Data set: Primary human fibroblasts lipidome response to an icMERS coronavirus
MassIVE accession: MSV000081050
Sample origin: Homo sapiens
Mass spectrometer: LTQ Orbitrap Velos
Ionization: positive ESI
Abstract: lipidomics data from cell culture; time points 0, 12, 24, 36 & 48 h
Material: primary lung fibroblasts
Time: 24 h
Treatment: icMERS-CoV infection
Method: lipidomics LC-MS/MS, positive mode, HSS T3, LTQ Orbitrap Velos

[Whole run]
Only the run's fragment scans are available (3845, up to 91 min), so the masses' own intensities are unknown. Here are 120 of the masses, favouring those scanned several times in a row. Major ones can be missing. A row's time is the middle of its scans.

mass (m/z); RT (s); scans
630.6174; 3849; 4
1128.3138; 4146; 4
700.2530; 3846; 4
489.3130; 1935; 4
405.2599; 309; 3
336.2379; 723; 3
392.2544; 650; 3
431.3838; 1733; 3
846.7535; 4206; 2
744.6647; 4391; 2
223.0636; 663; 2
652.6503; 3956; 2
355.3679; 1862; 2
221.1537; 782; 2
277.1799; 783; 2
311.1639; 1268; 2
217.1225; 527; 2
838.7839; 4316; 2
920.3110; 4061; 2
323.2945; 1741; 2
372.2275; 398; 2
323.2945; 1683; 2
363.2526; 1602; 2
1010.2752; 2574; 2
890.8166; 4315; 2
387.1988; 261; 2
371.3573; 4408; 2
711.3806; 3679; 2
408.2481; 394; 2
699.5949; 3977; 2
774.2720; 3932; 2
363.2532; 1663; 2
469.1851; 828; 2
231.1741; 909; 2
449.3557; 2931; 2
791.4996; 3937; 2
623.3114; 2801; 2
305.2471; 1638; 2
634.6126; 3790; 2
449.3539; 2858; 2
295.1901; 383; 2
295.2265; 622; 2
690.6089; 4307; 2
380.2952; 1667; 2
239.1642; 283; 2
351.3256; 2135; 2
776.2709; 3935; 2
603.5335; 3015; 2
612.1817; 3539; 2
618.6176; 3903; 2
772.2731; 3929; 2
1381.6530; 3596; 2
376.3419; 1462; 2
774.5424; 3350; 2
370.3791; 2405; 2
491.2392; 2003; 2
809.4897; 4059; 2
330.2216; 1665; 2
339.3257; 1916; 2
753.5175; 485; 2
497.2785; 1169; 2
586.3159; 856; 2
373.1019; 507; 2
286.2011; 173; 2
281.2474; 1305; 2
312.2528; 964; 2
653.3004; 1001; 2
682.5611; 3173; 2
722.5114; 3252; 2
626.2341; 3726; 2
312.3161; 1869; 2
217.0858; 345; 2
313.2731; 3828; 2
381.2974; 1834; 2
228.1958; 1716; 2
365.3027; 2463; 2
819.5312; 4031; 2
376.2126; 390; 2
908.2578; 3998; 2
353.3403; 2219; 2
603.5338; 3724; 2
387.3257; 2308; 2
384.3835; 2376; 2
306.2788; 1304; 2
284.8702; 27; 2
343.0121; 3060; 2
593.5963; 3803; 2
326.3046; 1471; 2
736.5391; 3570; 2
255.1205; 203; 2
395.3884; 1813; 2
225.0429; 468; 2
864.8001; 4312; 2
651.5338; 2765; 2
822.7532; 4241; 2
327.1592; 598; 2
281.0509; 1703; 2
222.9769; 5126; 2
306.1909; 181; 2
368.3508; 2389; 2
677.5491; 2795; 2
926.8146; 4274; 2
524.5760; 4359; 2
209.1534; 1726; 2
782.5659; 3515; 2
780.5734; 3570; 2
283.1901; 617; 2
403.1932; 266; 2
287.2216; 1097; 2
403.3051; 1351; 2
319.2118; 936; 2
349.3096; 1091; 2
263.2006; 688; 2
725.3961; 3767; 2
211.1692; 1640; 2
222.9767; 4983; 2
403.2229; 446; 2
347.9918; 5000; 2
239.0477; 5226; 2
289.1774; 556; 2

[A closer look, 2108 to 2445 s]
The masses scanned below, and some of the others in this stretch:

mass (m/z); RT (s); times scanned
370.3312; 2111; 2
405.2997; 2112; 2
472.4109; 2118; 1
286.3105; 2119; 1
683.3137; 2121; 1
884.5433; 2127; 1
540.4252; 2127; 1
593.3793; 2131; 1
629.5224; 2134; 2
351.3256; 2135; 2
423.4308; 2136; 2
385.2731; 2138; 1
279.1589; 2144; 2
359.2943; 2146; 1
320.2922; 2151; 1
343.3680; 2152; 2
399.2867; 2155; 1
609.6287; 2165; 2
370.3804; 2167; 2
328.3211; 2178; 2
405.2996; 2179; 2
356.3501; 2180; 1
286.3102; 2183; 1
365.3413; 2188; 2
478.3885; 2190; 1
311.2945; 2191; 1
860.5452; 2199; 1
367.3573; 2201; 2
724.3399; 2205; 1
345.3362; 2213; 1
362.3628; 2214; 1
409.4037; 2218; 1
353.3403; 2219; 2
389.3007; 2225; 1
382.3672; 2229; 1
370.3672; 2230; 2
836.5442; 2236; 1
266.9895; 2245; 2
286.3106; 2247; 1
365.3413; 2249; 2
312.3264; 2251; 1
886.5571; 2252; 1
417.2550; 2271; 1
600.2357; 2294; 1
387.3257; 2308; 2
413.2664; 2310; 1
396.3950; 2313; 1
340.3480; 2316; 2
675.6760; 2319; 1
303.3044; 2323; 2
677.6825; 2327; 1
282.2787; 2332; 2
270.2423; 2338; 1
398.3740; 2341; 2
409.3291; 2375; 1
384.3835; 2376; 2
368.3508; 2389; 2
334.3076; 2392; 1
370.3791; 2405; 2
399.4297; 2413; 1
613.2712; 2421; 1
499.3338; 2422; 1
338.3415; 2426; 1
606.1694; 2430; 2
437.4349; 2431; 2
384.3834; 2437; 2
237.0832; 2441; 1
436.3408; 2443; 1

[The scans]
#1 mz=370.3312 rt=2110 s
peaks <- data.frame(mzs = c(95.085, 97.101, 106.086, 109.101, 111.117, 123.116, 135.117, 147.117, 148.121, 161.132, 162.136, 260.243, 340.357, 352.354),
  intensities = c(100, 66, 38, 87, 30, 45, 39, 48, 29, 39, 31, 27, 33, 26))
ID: Composition C22H44NO3+; not identified further. Estimated probability 0.98.
Assigned peaks:
95.085 C7H11+
97.101 C7H13+
106.086 C4H12NO2+
109.101 C8H13+
111.117 C8H15+
123.116 C9H15+
135.117 C10H15+
147.117 C11H15+
161.132 C12H17+

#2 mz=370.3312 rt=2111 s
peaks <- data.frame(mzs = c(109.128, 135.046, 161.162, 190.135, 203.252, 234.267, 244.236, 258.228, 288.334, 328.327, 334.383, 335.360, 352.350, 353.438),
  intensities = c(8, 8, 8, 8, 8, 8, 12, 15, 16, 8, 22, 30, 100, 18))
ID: Ion formula probably C22H44NO3+. Some main peaks are unassigned, so the spectrum may be mixed.

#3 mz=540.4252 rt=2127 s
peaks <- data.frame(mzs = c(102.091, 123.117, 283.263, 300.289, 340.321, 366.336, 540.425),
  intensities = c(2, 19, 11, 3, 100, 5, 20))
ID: Composition C31H58NO6+; not identified further. Estimated probability 0.99.
Assigned peaks:
123.117 C9H15+
283.263 C18H35O2+
340.321 C21H42NO2+
366.336 C23H44NO2+
540.425 C31H58NO6+ precursor

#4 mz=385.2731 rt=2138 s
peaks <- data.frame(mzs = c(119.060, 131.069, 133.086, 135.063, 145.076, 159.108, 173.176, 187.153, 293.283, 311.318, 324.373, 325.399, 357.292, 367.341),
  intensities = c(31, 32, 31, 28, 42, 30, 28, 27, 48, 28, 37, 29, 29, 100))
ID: Ion formula probably C25H37O3+. Some main peaks are unassigned, so the spectrum may be mixed.

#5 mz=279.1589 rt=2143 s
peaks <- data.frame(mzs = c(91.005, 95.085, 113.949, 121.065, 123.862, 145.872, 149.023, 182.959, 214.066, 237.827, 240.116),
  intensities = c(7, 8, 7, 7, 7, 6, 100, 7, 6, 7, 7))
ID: Ion C16H23O4+, likely [M+H]+ of C16H22O4; structure open. Estimated probability 0.97. Class: Benzene and substituted derivatives.
Structure candidates for C16H22O4 [M+H]+, most likely first:
Dibutyl phthalate, CCCCOC(=O)c1ccccc1C(=O)OCCCC (0.37)
Diisobutyl phthalate, CC(C)COC(=O)c1ccccc1C(=O)OCC(C)C (0.06)
Octyl hydrogen phthalate, CCCCCCCCOC(=O)c1ccccc1C(=O)O (0.04)
2-Methyl butyl propyl phthalate, CCCOC(=O)c1ccccc1C(=O)OCC(C)CC (0.03)
not listed (0.50)
Assigned peaks:
95.085 C7H11+
121.065 C8H9O+
149.023 C8H5O3+

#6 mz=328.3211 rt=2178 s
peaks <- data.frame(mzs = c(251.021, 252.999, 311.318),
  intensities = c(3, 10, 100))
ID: Composition C20H42NO2+; not identified further. Estimated probability 0.95.
Structure candidates for C20H41NO2 [M+H]+, most likely first:
N,N-Dimethylsphingosine, CCCCCCCCCCCCCC=CC(O)C(CO)N(C)C (0.27)
6-(tetradecylamino)hexanoic acid, CCCCCCCCCCCCCCNCCCCCC(=O)O (0.03)
not listed (0.70)

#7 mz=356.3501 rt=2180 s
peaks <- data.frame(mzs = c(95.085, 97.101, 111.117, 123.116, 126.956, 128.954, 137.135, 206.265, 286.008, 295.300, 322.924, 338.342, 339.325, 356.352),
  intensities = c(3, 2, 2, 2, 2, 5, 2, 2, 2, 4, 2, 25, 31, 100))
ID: Arachidoyl Ethanolamide, CCCCCCCCCCCCCCCCCCCC(=O)NCCO or a close isomer (C22H45NO2, [M+H]+). Estimated probability 0.90.
Structure candidates for C22H45NO2 [M+H]+, most likely first:
Arachidoyl Ethanolamide, CCCCCCCCCCCCCCCCCCCC(=O)NCCO (0.30)
N-(3-hydroxypropyl)nonadecanamide, CCCCCCCCCCCCCCCCCCC(=O)NCCCO (0.08)
N-(2-hydroxyethyl)-3,7,11,15-tetramethylhexadecanamide, CC(C)CCCC(C)CCCC(C)CCCC(C)CC(=O)NCCO (0.04)
not listed (0.58)
Assigned peaks:
95.085 C7H11+
97.101 C7H13+
111.117 C8H15+
123.116 C9H15+
295.300 C20H39O+ (loss of C2H7NO)
338.342 C22H44NO+ (loss of H2O)
339.325 C22H43O2+ (loss of NH3)
356.352 C22H46NO2+ precursor

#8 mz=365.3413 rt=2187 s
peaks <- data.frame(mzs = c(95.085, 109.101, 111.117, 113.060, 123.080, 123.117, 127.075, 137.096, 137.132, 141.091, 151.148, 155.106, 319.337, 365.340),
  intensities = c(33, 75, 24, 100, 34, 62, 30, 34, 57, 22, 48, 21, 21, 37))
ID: Composition C24H45O2+; not identified further. Estimated probability 0.96.
Assigned peaks:
95.085 C7H11+
109.101 C8H13+
111.117 C8H15+
113.060 C6H9O2+
123.080 C8H11O+
123.117 C9H15+
127.075 C7H11O2+
137.096 C9H13O+
137.132 C10H17+
141.091 C8H13O2+
151.148 C11H19+
155.106 C9H15O2+
365.340 C24H45O2+ precursor

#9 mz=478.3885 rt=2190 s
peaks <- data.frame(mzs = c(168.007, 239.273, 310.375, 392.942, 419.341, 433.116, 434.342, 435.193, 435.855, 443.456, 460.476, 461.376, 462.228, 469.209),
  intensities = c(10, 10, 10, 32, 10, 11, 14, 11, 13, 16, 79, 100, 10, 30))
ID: Ion formula probably C29H52NO4+. Some main peaks are unassigned, so the spectrum may be mixed.

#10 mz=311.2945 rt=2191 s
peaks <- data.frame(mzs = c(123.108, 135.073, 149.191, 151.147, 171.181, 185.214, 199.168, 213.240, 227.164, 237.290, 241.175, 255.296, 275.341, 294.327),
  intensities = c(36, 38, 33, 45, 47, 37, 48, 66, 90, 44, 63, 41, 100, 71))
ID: Ion formula probably C20H39O2+. Some main peaks are unassigned, so the spectrum may be mixed.

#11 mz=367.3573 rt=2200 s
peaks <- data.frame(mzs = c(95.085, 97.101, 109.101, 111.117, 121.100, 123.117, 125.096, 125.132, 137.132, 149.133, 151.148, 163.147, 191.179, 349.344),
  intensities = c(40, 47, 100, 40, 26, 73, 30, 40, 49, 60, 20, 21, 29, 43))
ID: Ion C24H47O2+, likely [M+H]+ of C24H46O2; structure open. Estimated probability 0.91.
Assigned peaks:
95.085 C7H11+
97.101 C7H13+
109.101 C8H13+
111.117 C8H15+
123.117 C9H15+
125.096 C8H13O+
125.132 C9H17+
137.132 C10H17+
149.133 C11H17+
151.148 C11H19+
163.147 C12H19+
191.179 C14H23+

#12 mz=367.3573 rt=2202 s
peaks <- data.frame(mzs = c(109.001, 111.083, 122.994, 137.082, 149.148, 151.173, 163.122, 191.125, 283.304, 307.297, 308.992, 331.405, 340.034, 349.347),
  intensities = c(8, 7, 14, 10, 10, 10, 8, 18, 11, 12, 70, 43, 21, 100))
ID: Tentatively the lipid FA 24:1 (C24H46O2, [M+H]+). Some main peaks are unassigned, so the spectrum may be mixed.

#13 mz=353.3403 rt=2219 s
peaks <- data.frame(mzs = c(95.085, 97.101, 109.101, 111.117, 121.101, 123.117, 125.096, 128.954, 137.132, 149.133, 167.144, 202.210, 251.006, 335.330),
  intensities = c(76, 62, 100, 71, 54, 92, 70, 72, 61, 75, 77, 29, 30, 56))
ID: Ion C23H45O2+, likely [M+H]+ of C23H44O2; structure open. Estimated probability 0.84.
Assigned peaks:
95.085 C7H11+
97.101 C7H13+
109.101 C8H13+
111.117 C8H15+
121.101 C9H13+
123.117 C9H15+
125.096 C8H13O+
137.132 C10H17+
149.133 C11H17+
167.144 C11H19O+
335.330 C23H43O+ (loss of H2O)

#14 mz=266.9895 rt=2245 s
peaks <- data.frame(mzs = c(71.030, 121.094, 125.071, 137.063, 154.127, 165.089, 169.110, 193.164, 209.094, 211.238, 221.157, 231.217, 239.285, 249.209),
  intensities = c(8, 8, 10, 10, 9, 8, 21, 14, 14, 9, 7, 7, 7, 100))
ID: Likely inorganic or metal-containing ion. A better scan would help confirm this. Estimated probability 0.78.

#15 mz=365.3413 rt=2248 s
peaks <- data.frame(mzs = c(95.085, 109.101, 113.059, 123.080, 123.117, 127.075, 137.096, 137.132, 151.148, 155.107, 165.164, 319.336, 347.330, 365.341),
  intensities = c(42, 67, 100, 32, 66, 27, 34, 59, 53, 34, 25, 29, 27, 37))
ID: Composition C24H45O2+; not identified further. Estimated probability 0.96.
Assigned peaks:
95.085 C7H11+
109.101 C8H13+
113.059 C6H9O2+
123.080 C8H11O+
123.117 C9H15+
127.075 C7H11O2+
137.096 C9H13O+
137.132 C10H17+
151.148 C11H19+
155.107 C9H15O2+
165.164 C12H21+
319.336 C23H43+ (loss of CH2O2)
347.330 C24H43O+ (loss of H2O)
365.341 C24H45O2+ precursor

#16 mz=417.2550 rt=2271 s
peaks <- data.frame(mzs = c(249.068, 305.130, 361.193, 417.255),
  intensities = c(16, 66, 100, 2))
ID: Ion C25H38O3P+, likely [M+H]+ of C25H37O3P; structure open. Estimated probability 0.90.
Structure candidates for C25H37O3P [M+H]+, most likely first:
CC(C)(C)c1ccc(OP(C)(=O)Oc2ccc(C(C)(C)C)cc2C(C)(C)C)cc1 (in silico) (0.08)
Cc1ccc(OP(O)Oc2ccc(C(C)(C)C)cc2C(C)(C)C)c(C(C)(C)C)c1 (0.05)
Cc1cc(C(C)(C)C)ccc1OP(O)Oc1ccc(C(C)(C)C)cc1C(C)(C)C (0.04)
not listed (0.83)
Assigned peaks:
249.068 C13H14O3P+
305.130 C17H22O3P+
361.193 C21H30O3P+ (loss of C4H8)
417.255 C25H38O3P+ precursor

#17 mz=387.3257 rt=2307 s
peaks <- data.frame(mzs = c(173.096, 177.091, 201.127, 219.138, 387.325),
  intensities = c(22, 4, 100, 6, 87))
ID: Ion formula probably C26H43O2+. Estimated probability 0.64.
Assigned peaks:
173.096 C12H13O+
201.127 C14H17O+
219.138 C14H19O2+
387.325 C26H43O2+ precursor

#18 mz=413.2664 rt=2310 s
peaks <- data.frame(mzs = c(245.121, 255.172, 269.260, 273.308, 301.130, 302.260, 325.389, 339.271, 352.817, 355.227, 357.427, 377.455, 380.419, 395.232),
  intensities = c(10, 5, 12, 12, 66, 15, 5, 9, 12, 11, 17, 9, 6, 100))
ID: Ion formula probably C24H38NaO4+. A better scan would help confirm this.

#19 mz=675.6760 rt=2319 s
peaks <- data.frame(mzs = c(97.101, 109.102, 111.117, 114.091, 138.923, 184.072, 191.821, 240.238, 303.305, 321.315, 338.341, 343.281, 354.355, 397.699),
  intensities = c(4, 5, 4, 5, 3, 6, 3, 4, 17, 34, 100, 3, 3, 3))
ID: Composition C44H87N2O2+; not identified further. Estimated probability 0.98.
Assigned peaks:
109.102 C8H13+
111.117 C8H15+
114.091 C6H12NO+
303.305 C22H39+
321.315 C22H41O+
338.341 C22H44NO+

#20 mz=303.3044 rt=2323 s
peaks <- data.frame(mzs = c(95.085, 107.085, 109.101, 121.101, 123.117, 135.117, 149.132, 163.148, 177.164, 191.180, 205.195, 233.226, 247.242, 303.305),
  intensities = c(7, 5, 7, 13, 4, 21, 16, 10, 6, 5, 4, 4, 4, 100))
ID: Composition C22H39+; not identified further. Estimated probability 1.00.
Assigned peaks:
95.085 C7H11+
107.085 C8H11+
109.101 C8H13+
121.101 C9H13+
123.117 C9H15+
135.117 C10H15+
149.132 C11H17+
163.148 C12H19+
177.164 C13H21+
191.180 C14H23+
205.195 C15H25+ (loss of C7H14)
233.226 C17H29+ (loss of C5H10)
247.242 C18H31+ (loss of C4H8)
303.305 C22H39+ precursor

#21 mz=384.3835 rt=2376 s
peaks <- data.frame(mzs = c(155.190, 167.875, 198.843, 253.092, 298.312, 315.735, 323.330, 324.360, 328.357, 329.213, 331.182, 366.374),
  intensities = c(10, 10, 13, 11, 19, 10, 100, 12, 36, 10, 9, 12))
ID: Composition C24H50NO2+; not identified further. Estimated probability 0.97.
Structure candidates for C24H49NO2 [M+H]+, most likely first:
NAE 22:0, CCCCCCCCCCCCCCCCCCCCCC(=O)NCCO (0.13)
not listed (0.87)
Assigned peaks:
323.330 C22H43O+ (loss of C2H7NO)
328.357 C21H46NO+ (loss of C3H4O)
366.374 C24H48NO+ (loss of H2O)

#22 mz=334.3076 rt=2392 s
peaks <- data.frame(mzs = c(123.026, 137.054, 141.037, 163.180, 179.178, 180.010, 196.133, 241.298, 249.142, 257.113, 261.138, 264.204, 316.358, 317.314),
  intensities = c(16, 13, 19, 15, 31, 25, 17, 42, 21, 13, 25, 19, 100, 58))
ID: Ion formula probably C20H41NNaO+. Another ion of the same compound would help confirm this.

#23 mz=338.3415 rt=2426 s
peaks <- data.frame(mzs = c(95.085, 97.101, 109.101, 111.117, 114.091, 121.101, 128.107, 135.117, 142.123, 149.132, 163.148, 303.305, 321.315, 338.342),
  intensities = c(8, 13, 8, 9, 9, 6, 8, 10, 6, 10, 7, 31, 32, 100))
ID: FA 22:1 amide, C22H43NO, [M+H]+ (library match). Double-bond position and branching are not determined.
Assigned peaks:
97.101 C7H13+
109.101 C8H13+
111.117 C8H15+
114.091 C6H12NO+
121.101 C9H13+
128.107 C7H14NO+
135.117 C10H15+
142.123 C8H16NO+
149.132 C11H17+
163.148 C12H19+
303.305 C22H39+ (loss of H2O + NH3)
321.315 C22H41O+ (loss of NH3)
338.342 C22H44NO+ precursor

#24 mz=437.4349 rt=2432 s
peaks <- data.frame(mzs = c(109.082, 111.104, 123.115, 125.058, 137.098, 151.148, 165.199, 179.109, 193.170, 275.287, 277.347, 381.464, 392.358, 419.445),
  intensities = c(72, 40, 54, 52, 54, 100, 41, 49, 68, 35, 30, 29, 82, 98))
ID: Ion formula probably C29H57O2+. Some main peaks are unassigned, so the spectrum may be mixed.

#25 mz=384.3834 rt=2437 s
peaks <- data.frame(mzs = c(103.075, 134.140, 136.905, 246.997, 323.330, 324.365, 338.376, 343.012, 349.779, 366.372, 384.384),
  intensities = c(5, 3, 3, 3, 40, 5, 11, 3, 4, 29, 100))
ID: Ion C24H50NO2+, likely [M+H]+ of C24H49NO2; structure open. Estimated probability 0.78.
Structure candidates for C24H49NO2 [M+H]+, most likely first:
NAE 22:0, CCCCCCCCCCCCCCCCCCCCCC(=O)NCCO (0.29)
not listed (0.71)
Assigned peaks:
103.075 C5H11O2+
323.330 C22H43O+ (loss of C2H7NO)
338.376 C23H48N+ (loss of CH2O2)
366.372 C24H48NO+ (loss of H2O)
384.384 C24H50NO2+ precursor

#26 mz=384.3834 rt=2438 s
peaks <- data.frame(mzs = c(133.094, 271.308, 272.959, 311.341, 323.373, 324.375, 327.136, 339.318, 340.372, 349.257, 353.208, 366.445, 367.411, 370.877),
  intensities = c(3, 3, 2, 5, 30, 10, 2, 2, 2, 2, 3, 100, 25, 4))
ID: Ion formula probably C24H50NO2+. A better scan would help confirm this. Some main peaks are unassigned, so the spectrum may be mixed.

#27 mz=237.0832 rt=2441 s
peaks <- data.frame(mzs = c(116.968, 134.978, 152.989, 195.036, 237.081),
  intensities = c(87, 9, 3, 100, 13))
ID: Likely inorganic or metal-containing ion. Estimated probability 0.93.

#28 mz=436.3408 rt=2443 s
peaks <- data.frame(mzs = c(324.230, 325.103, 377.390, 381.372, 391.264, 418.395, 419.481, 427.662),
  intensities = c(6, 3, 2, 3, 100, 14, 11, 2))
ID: Ion formula probably C26H46NO4+. A better scan would help confirm this. Some main peaks are unassigned, so the spectrum may be mixed.

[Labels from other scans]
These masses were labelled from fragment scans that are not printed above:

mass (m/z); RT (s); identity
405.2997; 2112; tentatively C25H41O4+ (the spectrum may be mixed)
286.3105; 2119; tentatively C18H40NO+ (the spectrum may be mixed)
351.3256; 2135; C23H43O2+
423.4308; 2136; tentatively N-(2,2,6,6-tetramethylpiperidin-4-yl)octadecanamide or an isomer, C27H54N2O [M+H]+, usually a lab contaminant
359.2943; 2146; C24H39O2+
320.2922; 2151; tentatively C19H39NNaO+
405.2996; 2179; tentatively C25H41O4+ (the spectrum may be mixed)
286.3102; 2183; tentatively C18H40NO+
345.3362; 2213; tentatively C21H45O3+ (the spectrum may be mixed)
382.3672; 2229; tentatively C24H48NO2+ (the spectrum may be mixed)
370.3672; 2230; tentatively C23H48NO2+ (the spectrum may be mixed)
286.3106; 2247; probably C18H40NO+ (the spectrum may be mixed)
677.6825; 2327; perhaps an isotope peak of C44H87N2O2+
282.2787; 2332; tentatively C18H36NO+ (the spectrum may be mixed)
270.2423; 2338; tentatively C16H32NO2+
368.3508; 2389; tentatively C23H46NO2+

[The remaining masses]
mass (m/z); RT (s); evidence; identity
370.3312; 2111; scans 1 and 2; C22H44NO3+
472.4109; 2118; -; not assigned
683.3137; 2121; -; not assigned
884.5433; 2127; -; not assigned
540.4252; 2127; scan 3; C31H58NO6+
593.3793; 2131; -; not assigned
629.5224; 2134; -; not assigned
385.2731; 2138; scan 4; tentatively C25H37O3+ (the spectrum may be mixed)
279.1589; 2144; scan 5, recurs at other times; probably C16H22O4 [M+H]+ (perhaps background, or a peak's tail)
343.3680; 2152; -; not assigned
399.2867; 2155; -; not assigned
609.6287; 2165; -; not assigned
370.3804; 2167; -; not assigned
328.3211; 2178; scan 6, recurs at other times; C20H42NO2+ (perhaps background, or a peak's tail)
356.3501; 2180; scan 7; Arachidoyl Ethanolamide or an isomer, C22H45NO2 [M+H]+
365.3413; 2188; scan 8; C24H45O2+
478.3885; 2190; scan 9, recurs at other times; tentatively C29H52NO4+ (the spectrum may be mixed) (perhaps background, or a peak's tail)
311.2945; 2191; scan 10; tentatively C20H39O2+ (the spectrum may be mixed)
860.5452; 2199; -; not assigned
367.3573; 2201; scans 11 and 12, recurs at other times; tentatively FA 24:1, C24H46O2 [M+H]+ (the spectrum may be mixed) (perhaps background, or a peak's tail)
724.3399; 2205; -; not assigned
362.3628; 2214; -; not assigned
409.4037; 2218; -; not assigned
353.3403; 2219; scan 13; probably C23H44O2 [M+H]+
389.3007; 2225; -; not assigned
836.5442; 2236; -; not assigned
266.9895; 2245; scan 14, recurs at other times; probably an inorganic or metal-containing ion (perhaps background, or a peak's tail)
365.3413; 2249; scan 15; C24H45O2+
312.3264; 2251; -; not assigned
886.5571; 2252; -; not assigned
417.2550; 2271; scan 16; probably C25H37O3P [M+H]+
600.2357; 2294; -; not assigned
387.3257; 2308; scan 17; tentatively C26H43O2+
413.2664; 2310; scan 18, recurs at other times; tentatively C24H38NaO4+ (perhaps background, or a peak's tail)
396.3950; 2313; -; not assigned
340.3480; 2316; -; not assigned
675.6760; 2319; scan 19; C44H87N2O2+
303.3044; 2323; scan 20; C22H39+
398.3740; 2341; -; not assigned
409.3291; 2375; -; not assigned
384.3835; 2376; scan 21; C24H50NO2+
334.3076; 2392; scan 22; tentatively C20H41NNaO+
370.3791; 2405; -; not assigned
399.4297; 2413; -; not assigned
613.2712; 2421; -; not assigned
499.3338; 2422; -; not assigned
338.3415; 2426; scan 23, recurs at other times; putatively FA 22:1 amide, C22H43NO [M+H]+, usually a lab contaminant (perhaps background, or a peak's tail)
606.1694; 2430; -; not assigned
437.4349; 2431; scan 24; tentatively C29H57O2+ (the spectrum may be mixed)
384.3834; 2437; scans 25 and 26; probably C24H49NO2 [M+H]+
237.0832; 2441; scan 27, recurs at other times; probably an inorganic or metal-containing ion (perhaps background, or a peak's tail)
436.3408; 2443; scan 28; tentatively C26H46NO4+ (the spectrum may be mixed)